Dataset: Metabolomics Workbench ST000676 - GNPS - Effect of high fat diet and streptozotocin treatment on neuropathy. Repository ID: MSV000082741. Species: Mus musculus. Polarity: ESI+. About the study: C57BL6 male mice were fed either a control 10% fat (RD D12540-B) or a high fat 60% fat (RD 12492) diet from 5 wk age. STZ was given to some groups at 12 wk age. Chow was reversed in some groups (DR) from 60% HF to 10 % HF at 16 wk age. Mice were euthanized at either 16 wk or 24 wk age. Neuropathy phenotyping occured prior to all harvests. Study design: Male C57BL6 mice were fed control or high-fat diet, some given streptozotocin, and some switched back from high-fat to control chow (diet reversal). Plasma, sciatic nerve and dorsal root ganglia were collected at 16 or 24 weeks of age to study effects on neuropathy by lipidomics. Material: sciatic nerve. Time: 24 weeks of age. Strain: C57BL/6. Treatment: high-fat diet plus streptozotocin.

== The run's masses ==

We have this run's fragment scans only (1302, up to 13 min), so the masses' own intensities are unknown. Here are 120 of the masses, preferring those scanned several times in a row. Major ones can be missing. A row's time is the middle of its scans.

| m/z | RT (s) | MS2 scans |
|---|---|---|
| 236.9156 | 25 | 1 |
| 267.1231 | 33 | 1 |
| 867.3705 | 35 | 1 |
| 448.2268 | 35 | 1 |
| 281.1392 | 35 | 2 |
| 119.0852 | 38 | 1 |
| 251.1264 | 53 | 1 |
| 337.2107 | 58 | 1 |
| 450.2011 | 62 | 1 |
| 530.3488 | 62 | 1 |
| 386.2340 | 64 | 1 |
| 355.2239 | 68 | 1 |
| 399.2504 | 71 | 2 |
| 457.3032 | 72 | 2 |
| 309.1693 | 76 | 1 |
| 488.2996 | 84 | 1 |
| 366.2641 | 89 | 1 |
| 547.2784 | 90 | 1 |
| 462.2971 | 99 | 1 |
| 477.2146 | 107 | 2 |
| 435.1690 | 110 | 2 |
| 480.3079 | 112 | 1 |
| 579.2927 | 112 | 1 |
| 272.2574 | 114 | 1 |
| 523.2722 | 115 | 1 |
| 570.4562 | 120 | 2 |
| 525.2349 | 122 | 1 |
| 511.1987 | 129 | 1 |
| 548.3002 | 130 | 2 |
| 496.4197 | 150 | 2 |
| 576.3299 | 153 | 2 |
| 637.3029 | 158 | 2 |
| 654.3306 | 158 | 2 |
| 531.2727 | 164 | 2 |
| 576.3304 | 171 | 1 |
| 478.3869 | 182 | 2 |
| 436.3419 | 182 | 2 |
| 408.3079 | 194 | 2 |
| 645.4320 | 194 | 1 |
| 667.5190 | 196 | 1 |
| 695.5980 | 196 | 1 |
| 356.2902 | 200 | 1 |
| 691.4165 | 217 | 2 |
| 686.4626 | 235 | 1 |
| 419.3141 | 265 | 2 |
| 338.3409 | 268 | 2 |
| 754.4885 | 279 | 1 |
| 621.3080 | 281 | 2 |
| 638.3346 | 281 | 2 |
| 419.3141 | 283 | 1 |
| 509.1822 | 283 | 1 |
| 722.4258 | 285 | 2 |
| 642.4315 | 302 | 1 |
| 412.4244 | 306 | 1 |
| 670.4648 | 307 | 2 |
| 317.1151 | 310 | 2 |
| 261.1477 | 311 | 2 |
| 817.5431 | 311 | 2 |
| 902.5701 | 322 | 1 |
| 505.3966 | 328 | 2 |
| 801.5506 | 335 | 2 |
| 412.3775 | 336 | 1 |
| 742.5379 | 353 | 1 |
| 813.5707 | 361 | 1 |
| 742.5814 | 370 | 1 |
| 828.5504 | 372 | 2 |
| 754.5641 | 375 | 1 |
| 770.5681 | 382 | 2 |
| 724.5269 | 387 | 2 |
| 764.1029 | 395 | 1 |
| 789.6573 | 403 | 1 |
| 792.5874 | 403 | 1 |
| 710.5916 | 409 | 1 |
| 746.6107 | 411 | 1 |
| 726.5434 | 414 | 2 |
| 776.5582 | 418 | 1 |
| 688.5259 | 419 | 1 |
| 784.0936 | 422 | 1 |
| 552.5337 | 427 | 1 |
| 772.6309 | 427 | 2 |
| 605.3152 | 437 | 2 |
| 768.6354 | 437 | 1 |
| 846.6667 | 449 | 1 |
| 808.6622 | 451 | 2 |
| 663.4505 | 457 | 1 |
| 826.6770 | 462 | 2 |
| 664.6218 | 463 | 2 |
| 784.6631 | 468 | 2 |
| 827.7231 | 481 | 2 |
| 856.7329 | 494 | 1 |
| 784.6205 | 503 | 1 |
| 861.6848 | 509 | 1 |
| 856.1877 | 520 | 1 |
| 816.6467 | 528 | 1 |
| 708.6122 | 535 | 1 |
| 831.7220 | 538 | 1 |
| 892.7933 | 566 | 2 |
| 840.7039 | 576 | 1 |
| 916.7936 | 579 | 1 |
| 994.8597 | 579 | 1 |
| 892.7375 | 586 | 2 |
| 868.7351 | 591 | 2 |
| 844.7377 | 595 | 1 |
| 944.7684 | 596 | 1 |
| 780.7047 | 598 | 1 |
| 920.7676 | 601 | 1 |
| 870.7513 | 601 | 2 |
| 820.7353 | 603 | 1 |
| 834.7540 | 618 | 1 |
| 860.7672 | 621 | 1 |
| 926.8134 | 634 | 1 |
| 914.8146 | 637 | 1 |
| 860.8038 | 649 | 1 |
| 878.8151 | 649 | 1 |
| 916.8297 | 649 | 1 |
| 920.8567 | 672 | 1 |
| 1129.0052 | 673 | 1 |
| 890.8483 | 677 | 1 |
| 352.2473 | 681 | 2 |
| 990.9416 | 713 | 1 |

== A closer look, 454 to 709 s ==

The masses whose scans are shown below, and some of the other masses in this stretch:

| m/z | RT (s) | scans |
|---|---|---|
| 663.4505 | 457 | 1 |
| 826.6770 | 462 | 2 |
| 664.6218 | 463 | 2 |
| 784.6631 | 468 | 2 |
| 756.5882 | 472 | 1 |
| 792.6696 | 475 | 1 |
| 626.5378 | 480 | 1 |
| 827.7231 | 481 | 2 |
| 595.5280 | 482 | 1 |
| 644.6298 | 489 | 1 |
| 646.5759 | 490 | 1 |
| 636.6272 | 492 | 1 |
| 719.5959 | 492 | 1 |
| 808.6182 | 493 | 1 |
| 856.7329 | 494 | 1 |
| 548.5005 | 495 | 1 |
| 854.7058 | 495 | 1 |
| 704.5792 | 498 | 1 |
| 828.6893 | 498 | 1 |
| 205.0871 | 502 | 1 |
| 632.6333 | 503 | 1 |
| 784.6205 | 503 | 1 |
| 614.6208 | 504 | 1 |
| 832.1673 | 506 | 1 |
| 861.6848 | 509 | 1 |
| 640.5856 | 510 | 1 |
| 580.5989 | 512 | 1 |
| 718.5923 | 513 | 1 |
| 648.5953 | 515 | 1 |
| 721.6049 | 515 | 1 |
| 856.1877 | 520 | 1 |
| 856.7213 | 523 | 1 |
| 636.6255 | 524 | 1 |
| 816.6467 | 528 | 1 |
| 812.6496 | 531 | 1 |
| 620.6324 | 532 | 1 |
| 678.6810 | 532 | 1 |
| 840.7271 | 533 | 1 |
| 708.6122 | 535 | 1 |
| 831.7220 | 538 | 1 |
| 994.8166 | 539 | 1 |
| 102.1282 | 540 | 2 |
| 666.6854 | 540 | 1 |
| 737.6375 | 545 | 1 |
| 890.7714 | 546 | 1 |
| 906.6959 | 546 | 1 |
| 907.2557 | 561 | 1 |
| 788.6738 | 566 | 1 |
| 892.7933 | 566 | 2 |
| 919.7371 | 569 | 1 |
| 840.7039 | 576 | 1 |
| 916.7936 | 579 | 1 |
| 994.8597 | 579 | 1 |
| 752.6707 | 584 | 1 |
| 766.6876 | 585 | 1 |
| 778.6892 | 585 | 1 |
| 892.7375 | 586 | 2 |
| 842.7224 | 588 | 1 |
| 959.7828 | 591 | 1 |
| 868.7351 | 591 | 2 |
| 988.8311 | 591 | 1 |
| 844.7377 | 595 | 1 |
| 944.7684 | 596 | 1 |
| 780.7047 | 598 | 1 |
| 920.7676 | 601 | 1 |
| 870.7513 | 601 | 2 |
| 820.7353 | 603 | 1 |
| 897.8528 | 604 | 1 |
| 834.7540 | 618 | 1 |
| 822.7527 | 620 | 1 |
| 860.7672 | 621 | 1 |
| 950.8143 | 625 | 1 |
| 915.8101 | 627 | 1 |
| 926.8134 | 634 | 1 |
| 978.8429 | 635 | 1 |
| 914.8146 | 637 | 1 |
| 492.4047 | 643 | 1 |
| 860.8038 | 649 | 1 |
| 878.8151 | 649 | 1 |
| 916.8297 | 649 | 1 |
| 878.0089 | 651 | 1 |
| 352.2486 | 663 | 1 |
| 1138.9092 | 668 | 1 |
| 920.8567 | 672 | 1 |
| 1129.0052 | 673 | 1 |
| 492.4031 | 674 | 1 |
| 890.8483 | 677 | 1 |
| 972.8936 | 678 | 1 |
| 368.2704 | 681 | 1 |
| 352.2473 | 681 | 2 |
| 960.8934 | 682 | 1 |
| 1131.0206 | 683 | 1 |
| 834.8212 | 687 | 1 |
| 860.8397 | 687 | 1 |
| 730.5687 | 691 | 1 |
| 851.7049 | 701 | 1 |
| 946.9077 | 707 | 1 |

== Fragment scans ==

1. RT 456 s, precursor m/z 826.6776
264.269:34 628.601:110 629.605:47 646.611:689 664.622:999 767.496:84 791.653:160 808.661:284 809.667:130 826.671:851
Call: Tentatively the lipid HexCer 42:2;O3 (C48H91NO9, [M+H]+). Estimated probability 0.54.
Assigned peaks:
  628.601: C42H78NO2+
  646.611: C42H80NO3+
  664.622: C42H82NO4+
  808.661: C48H90NO8+
  826.671: C48H92NO9+ precursor

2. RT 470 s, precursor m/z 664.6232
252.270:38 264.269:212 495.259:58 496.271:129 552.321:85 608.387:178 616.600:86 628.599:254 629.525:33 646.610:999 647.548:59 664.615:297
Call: Tentatively the lipid Cer 42:2;O3 (C42H81NO4, [M+H]+). Estimated probability 0.62.
Assigned peaks:
  264.269: C18H34N+
  616.600: C41H78NO2+
  628.599: C42H78NO2+
  646.610: C42H80NO3+

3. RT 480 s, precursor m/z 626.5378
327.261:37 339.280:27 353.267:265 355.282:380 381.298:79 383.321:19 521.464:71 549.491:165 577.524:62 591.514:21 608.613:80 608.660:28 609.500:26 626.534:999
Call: Best ion formula, uncertain: C37H72NO6+.
Assigned peaks:
  353.267: C21H37O4+
  355.282: C21H39O4+
  381.298: C23H41O4+
  549.491: C35H65O4+
  626.534: C37H72NO6+ precursor

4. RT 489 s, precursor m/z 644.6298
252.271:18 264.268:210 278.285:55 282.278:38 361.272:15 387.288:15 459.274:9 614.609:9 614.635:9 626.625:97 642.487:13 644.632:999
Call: Ion formula C43H82NO2+; adduct and structure open. Estimated probability 0.99. Likely class: Sphingolipids.
Assigned peaks:
  264.268: C18H34N+
  278.285: C19H36N+
  282.278: C18H36NO+
  626.625: C43H80NO+
  644.632: C43H82NO2+ precursor

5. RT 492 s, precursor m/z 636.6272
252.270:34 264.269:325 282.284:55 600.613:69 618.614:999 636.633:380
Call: Tentatively the lipid Cer 41:1;O2 (C41H81NO3, [M+H]+). Estimated probability 0.55.
Assigned peaks:
  264.269: C18H34N+
  618.614: C41H80NO2+
  636.633: C41H82NO3+ precursor

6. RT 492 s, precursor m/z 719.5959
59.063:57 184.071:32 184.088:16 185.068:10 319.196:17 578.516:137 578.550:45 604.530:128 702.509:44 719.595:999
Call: Best ion formula, uncertain: C43H79N2O6+. This ion alone may not settle the call. Estimated probability 0.71.
Assigned peaks:
  184.088: C13H12O+•
  578.516: C36H68NO4+
  578.550: C37H72NO3+
  604.530: C38H70NO4+
  719.595: C43H79N2O6+ precursor

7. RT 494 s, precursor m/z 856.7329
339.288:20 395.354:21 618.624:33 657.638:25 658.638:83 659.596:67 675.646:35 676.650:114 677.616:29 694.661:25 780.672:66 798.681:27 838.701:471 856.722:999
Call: Best ion formula, uncertain: C54H98NO6+. A better scan would help confirm this. Estimated probability 0.69.
Assigned peaks:
  339.288: C21H39O3+
  395.354: C25H47O3+
  657.638: C41H85O5+
  658.638: C40H84NO5+
  659.596: C43H79O4+
  675.646: C48H83O+
  676.650: C48H84O+•
  838.701: C54H94O6+•

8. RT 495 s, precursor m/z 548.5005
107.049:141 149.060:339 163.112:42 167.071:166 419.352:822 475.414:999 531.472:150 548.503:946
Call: Likely Irganox 1076, CCCCCCCCCCCCCCCCCCOC(=O)CCc1cc(C(C)(C)C)c(O)c(C(C)(C)C)c1 or a close isomer (C35H62O3, [M+NH4]+). Estimated probability 0.77. Likely class: Fatty Acyls.
Assigned peaks:
  107.049: C7H7O+
  149.060: C9H9O2+
  163.112: C11H15O+
  167.071: C9H11O3+
  419.352: C27H47O3+
  475.414: C31H55O3+
  548.503: C35H66NO3+ precursor

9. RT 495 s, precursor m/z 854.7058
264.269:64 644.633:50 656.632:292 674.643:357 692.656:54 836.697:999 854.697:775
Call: Losses from the precursor: H2O to 836.697, C6H12O6 to 674.643. No confident formula. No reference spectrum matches.

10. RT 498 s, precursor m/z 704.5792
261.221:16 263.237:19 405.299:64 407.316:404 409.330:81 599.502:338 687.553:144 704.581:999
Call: Ion C43H78NO6+, likely [M+NH4]+ of C43H74O6; structure open. Estimated probability 0.98. Likely class: Glycerolipids.
Assigned peaks:
  261.221: C18H29O+
  263.237: C18H31O+
  405.299: C25H41O4+
  407.316: C25H43O4+
  409.330: C25H45O4+
  599.502: C39H67O4+
  687.553: C43H75O6+
  704.581: C43H78NO6+ precursor

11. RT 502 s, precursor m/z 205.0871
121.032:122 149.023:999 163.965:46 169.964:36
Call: [M+H-H2O]+ of C12H14O4, probably Monobutyl phthalate, CCCCOC(=O)c1ccccc1C(=O)O. Estimated probability 0.82. Likely class: Benzene and substituted derivatives.
Chance of each structure for C12H14O4 [M+H-H2O]+:
  Monobutyl phthalate, CCCCOC(=O)c1ccccc1C(=O)O 0.82
  something else 0.18
Assigned peaks:
  149.023: C8H5O3+ from *C(=O)c1ccccc1C(=O)O

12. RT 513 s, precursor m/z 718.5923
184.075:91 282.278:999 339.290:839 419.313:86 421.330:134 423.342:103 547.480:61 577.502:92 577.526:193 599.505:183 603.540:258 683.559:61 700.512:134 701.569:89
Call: Best ion formula, uncertain: C44H80NO6+. Estimated probability 0.84.
Assigned peaks:
  184.075: C12H10NO+
  282.278: C18H36NO+
  339.290: C21H39O3+
  419.313: C26H43O4+
  421.330: C26H45O4+
  599.505: C39H67O4+
  683.559: C44H75O5+
  701.569: C44H77O6+

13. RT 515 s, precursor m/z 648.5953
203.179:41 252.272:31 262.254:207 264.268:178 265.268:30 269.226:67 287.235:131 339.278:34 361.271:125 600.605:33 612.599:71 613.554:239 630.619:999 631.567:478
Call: Ion formula C41H78NO4+; adduct and structure open. A better scan would help confirm this.

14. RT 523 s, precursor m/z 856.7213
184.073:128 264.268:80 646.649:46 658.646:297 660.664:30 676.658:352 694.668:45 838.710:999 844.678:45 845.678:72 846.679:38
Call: Tentatively the lipid HexCer 44:1;O3 (C50H97NO9, [M+H]+). Estimated probability 0.50.
Assigned peaks:
  264.268: C18H34N+
  646.649: C43H84NO2+
  658.646: C44H84NO2+
  676.658: C44H86NO3+
  694.668: C44H88NO4+
  838.710: C50H96NO8+

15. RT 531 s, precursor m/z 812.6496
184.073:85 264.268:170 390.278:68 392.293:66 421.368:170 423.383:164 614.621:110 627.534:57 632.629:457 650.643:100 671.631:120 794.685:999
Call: Ion formula C47H91NO7P+; adduct and structure open. Estimated probability 0.93. Likely class: Glycerophospholipids.
Assigned peaks:
  184.073: C5H15NO4P+
  264.268: C18H34N+
  421.368: C27H49O3+
  423.383: C27H51O3+
  614.621: C42H80NO+
  650.643: C42H84NO3+
  671.631: C45H83O3+

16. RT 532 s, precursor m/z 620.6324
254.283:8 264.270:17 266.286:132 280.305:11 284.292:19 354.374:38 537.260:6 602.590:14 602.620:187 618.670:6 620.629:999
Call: Ion formula C41H82NO2+; adduct and structure open. A better scan would help confirm this. Estimated probability 0.93.
Chance of each structure for C41H81NO2 [M+H]+:
  CCCCCCCCCCCCCC=CC(O)C(C)NC(=O)CCCCCCCCCCCCCCCCCCCCCC (in silico) 0.11
  CCCCCCCCCCCCCC=CCC(CO)NC(=O)CCCCCCCCCCCCCCCCCCCCCC (in silico) 0.04
  something else 0.85
Assigned peaks:
  254.283: C17H36N+
  264.270: C18H34N+
  354.374: C23H48NO+
  602.620: C41H80NO+
  620.629: C41H82NO2+ precursor

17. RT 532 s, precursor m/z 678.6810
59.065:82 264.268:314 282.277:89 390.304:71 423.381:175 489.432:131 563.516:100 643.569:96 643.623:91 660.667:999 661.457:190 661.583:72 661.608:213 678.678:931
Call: Likely inorganic or metal-containing ion. A better scan would help confirm this. Estimated probability 0.74.

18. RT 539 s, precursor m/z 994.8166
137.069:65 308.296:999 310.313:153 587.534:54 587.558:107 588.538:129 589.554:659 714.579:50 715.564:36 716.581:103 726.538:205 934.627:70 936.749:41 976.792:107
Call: Ion C59H113NO8P+, likely [M+H]+ of C59H112NO8P; structure open. Estimated probability 0.83. Likely class: Glycerophospholipids.
Assigned peaks:
  308.296: C20H38NO+
  587.558: C36H75O5+
  588.538: C38H70NO3+
  589.554: C39H73O3+
  714.579: C41H81NO6P+
  726.538: C41H77NO7P+
  976.792: C59H109O8P+•

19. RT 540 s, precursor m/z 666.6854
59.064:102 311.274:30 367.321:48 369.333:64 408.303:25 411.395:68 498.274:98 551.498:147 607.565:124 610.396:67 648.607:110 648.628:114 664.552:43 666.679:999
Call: Likely inorganic or metal-containing ion. A better scan would help confirm this. Estimated probability 0.75.

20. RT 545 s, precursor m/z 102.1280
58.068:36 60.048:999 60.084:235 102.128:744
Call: Best ion formula, uncertain: C6H16N+. Some main peaks are unassigned, so the spectrum may be mixed.

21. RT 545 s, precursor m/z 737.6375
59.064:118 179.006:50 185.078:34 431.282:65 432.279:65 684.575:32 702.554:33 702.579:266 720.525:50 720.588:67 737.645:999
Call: Ion formula C44H85N2O6+; adduct and structure open. This ion alone may not settle the call.

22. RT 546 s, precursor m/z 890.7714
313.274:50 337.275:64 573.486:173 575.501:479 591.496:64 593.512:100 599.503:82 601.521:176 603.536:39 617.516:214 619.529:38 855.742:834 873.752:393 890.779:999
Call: Best ion formula, uncertain: C55H104NO7+.
Assigned peaks:
  313.274: C19H37O3+
  337.275: C21H37O3+
  573.486: C37H65O4+
  575.501: C37H67O4+
  591.496: C37H67O5+
  593.512: C37H69O5+
  601.521: C39H69O4+
  603.536: C39H71O4+
  617.516: C39H69O5+
  619.529: C39H71O5+
  855.742: C55H99O6+
  873.752: C55H101O7+
  890.779: C55H104NO7+ precursor

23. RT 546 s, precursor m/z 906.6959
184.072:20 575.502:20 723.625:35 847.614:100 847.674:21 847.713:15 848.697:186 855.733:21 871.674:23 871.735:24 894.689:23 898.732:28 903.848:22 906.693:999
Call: Best ion formula, uncertain: C53H97NO8P+. A better scan would help confirm this.

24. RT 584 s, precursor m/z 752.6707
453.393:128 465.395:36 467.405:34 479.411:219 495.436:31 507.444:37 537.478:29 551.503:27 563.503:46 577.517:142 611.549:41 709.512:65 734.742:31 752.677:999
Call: Level 3: TG 43:1 | C46H86O6 | [M+NH4]+. Sum composition; the individual chains are not resolved.
Assigned peaks:
  453.393: C28H53O4+
  465.395: C29H53O4+
  479.411: C30H55O4+
  507.444: C32H59O4+
  551.503: C35H67O4+
  563.503: C36H67O4+
  577.517: C37H69O4+
  752.677: C46H90NO6+ precursor

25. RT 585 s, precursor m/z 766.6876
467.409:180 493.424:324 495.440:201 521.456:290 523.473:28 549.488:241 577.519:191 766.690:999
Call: [M+NH4]+ of TG 44:1, C47H88O6 (rule-based lipid annotation). Sum composition; the individual chains are not resolved.
Assigned peaks:
  467.409: C29H55O4+
  493.424: C31H57O4+
  495.440: C31H59O4+
  521.456: C33H61O4+
  523.473: C33H63O4+
  549.488: C35H65O4+
  577.519: C37H69O4+
  766.690: C47H92NO6+ precursor

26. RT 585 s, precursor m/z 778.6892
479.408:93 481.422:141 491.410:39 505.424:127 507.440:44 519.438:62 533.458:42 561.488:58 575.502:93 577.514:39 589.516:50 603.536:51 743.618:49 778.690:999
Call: Lipid: TG 45:2 (C48H88O6, [M+NH4]+). Only the total of carbons and double bonds is known.
Assigned peaks:
  479.408: C30H55O4+
  481.422: C30H57O4+
  491.410: C31H55O4+
  505.424: C32H57O4+
  507.440: C32H59O4+
  519.438: C33H59O4+
  533.458: C34H61O4+
  561.488: C36H65O4+
  575.502: C37H67O4+
  589.516: C38H69O4+
  603.536: C39H71O4+
  778.690: C48H92NO6+ precursor

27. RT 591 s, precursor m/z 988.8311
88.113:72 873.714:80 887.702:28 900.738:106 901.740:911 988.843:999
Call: Best ion formula, uncertain: C64H110NO6+.

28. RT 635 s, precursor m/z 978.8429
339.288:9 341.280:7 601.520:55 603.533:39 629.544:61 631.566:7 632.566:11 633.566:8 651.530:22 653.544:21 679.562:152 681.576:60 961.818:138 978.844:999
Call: triacylglycerol; TG 60:7; C63H108O6; [M+NH4]+. Only the total of carbons and double bonds is known.
Assigned peaks:
  339.288: C21H39O3+
  601.520: C39H69O4+
  603.533: C39H71O4+
  631.566: C41H75O4+
  679.562: C45H75O4+
  961.818: C63H109O6+
  978.844: C63H112NO6+ precursor

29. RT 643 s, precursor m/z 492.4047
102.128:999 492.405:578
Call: Best ion formula, uncertain: C30H54NO4+. Estimated probability 0.74.
Assigned peaks:
  102.128: C6H16N+
  492.405: C30H54NO4+ precursor

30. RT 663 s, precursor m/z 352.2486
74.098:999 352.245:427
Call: Best ion formula, uncertain: C20H34NO4+. A better scan would help confirm this.

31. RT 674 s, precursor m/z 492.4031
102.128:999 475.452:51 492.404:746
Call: Best ion formula, uncertain: C30H54NO4+. Estimated probability 0.74.
Assigned peaks:
  102.128: C6H16N+
  492.404: C30H54NO4+ precursor

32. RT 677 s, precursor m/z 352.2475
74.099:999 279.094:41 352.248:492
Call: Ion formula C20H34NO4+; adduct and structure open. A better scan would help confirm this.

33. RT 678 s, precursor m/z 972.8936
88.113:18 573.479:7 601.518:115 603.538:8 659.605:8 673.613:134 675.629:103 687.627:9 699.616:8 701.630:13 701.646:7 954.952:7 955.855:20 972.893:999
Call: Ion formula C62H118NO6+; adduct and structure open. Estimated probability 1.00. Likely class: Glycerolipids.
Assigned peaks:
  601.518: C39H69O4+
  603.538: C39H71O4+
  673.613: C44H81O4+
  675.629: C44H83O4+
  687.627: C45H83O4+
  701.646: C46H85O4+
  972.893: C62H118NO6+ precursor

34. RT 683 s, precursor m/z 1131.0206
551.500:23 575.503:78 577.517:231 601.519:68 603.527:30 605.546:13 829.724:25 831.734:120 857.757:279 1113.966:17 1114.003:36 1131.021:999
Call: Ion formula C71H136NO8+; adduct and structure open. Estimated probability 0.94. Likely class: Glycerolipids.
Assigned peaks:
  829.724: C53H97O6+
  831.734: C52H97NO6+•
  857.757: C55H101O6+
  1114.003: C71H133O8+
  1131.021: C71H136NO8+ precursor

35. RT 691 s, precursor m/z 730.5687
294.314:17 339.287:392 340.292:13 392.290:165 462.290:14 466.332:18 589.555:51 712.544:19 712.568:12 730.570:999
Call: Ion formula C41H81NO7P+; adduct and structure open.

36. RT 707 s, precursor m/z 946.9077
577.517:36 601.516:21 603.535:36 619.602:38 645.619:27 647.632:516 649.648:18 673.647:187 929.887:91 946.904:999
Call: Formula C61H116O5 ([M+NH4]+), rings plus double bonds: 4. No structure assigned.
Assigned peaks:
  577.517: C37H69O4+
  619.602: C41H79O3+
  645.619: C43H81O3+
  647.632: C43H83O3+
  673.647: C45H85O3+
  929.887: C61H117O5+

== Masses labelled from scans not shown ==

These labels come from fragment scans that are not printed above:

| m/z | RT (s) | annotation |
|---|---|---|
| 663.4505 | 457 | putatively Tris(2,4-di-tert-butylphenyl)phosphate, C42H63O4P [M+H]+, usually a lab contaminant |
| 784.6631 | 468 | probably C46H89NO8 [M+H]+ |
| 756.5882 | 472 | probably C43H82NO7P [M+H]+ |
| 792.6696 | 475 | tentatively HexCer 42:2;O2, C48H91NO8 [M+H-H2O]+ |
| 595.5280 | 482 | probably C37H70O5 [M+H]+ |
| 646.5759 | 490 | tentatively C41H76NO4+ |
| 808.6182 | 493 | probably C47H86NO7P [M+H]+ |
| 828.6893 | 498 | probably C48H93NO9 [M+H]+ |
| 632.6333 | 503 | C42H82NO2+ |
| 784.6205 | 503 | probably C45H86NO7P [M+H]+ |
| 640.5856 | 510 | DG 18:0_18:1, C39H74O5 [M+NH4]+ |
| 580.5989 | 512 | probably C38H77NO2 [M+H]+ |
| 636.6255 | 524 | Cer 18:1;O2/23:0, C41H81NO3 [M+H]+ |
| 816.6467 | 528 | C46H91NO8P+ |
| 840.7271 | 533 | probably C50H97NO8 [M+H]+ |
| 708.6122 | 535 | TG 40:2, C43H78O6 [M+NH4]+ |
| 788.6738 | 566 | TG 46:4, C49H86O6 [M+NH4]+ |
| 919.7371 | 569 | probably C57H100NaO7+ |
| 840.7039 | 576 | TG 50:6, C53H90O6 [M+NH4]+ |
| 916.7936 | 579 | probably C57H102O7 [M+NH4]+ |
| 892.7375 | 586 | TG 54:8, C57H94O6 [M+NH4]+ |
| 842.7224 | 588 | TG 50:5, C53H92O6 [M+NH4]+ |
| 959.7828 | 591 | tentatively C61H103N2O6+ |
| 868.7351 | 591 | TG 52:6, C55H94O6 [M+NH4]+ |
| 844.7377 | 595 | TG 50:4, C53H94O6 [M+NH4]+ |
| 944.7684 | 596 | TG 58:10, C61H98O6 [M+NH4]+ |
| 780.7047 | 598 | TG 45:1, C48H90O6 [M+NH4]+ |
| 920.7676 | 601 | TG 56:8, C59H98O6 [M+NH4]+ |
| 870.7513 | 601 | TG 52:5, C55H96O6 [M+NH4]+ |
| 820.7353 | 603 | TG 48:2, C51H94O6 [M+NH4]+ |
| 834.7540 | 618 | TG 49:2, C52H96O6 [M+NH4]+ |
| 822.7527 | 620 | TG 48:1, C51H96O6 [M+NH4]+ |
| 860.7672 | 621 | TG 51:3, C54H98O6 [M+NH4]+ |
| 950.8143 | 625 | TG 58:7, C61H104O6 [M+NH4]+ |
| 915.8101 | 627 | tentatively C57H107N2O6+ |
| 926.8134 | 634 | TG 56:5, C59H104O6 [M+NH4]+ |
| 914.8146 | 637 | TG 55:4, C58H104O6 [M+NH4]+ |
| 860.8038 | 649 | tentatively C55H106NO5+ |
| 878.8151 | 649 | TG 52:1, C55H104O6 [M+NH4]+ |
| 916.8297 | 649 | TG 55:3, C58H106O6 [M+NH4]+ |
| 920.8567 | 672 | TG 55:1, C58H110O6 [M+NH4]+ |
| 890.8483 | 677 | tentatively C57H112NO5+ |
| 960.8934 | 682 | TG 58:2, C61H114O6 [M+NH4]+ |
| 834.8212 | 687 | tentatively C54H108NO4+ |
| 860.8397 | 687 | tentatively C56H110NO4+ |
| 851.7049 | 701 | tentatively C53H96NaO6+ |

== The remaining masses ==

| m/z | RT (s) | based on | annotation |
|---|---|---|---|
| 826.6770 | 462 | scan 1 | tentatively HexCer 42:2;O3, C48H91NO9 [M+H]+ |
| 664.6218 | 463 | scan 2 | tentatively Cer 42:2;O3, C42H81NO4 [M+H]+ |
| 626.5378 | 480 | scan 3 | tentatively C37H72NO6+ |
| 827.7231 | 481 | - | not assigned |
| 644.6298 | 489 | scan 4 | C43H82NO2+ |
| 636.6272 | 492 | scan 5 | tentatively Cer 41:1;O2, C41H81NO3 [M+H]+ |
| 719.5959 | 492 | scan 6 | tentatively C43H79N2O6+ |
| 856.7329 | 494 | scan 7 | tentatively C54H98NO6+ |
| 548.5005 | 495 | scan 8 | likely Irganox 1076 or an isomer, C35H62O3 [M+NH4]+, usually a lab contaminant |
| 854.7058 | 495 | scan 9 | not assigned |
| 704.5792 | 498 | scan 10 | probably C43H74O6 [M+NH4]+ |
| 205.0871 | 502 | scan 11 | likely Monobutyl phthalate, C12H14O4 [M+H-H2O]+, usually a lab contaminant |
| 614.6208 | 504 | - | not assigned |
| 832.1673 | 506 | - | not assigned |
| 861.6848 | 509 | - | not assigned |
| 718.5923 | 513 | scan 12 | tentatively C44H80NO6+ |
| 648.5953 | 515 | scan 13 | probably C41H78NO4+ |
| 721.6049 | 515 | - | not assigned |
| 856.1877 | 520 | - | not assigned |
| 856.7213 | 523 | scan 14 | tentatively HexCer 44:1;O3, C50H97NO9 [M+H]+ |
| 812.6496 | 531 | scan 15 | C47H91NO7P+ |
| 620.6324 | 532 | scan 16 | probably C41H82NO2+ |
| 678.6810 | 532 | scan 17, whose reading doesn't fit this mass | not assigned |
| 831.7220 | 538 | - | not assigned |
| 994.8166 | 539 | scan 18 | probably C59H112NO8P [M+H]+ |
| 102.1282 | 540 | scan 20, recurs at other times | tentatively C6H16N+ (the spectrum may be mixed) (perhaps background, or a peak's tail) |
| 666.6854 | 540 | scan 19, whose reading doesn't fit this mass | not assigned |
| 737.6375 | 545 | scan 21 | probably C44H85N2O6+ |
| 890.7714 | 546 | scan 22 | tentatively C55H104NO7+ |
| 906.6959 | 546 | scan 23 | tentatively C53H97NO8P+ |
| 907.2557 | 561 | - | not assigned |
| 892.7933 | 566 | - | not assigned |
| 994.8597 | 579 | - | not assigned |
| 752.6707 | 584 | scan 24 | TG 43:1, C46H86O6 [M+NH4]+ |
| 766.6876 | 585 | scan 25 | TG 44:1, C47H88O6 [M+NH4]+ |
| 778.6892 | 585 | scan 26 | TG 45:2, C48H88O6 [M+NH4]+ |
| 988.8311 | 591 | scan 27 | tentatively C64H110NO6+ |
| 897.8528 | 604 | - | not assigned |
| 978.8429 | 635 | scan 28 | TG 60:7, C63H108O6 [M+NH4]+ |
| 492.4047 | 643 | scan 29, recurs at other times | tentatively C30H54NO4+ (perhaps background, or a peak's tail) |
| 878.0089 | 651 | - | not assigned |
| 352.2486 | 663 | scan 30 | tentatively C20H34NO4+ |
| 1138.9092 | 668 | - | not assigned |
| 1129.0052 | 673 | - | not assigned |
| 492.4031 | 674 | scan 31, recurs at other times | tentatively C30H54NO4+ (perhaps background, or a peak's tail) |
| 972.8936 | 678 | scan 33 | C62H118NO6+ |
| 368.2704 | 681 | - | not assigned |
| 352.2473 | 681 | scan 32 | probably C20H34NO4+ |
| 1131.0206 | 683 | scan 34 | C71H136NO8+ |
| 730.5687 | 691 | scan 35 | probably C41H81NO7P+ |
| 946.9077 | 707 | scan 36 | probably C61H116O5 [M+NH4]+ |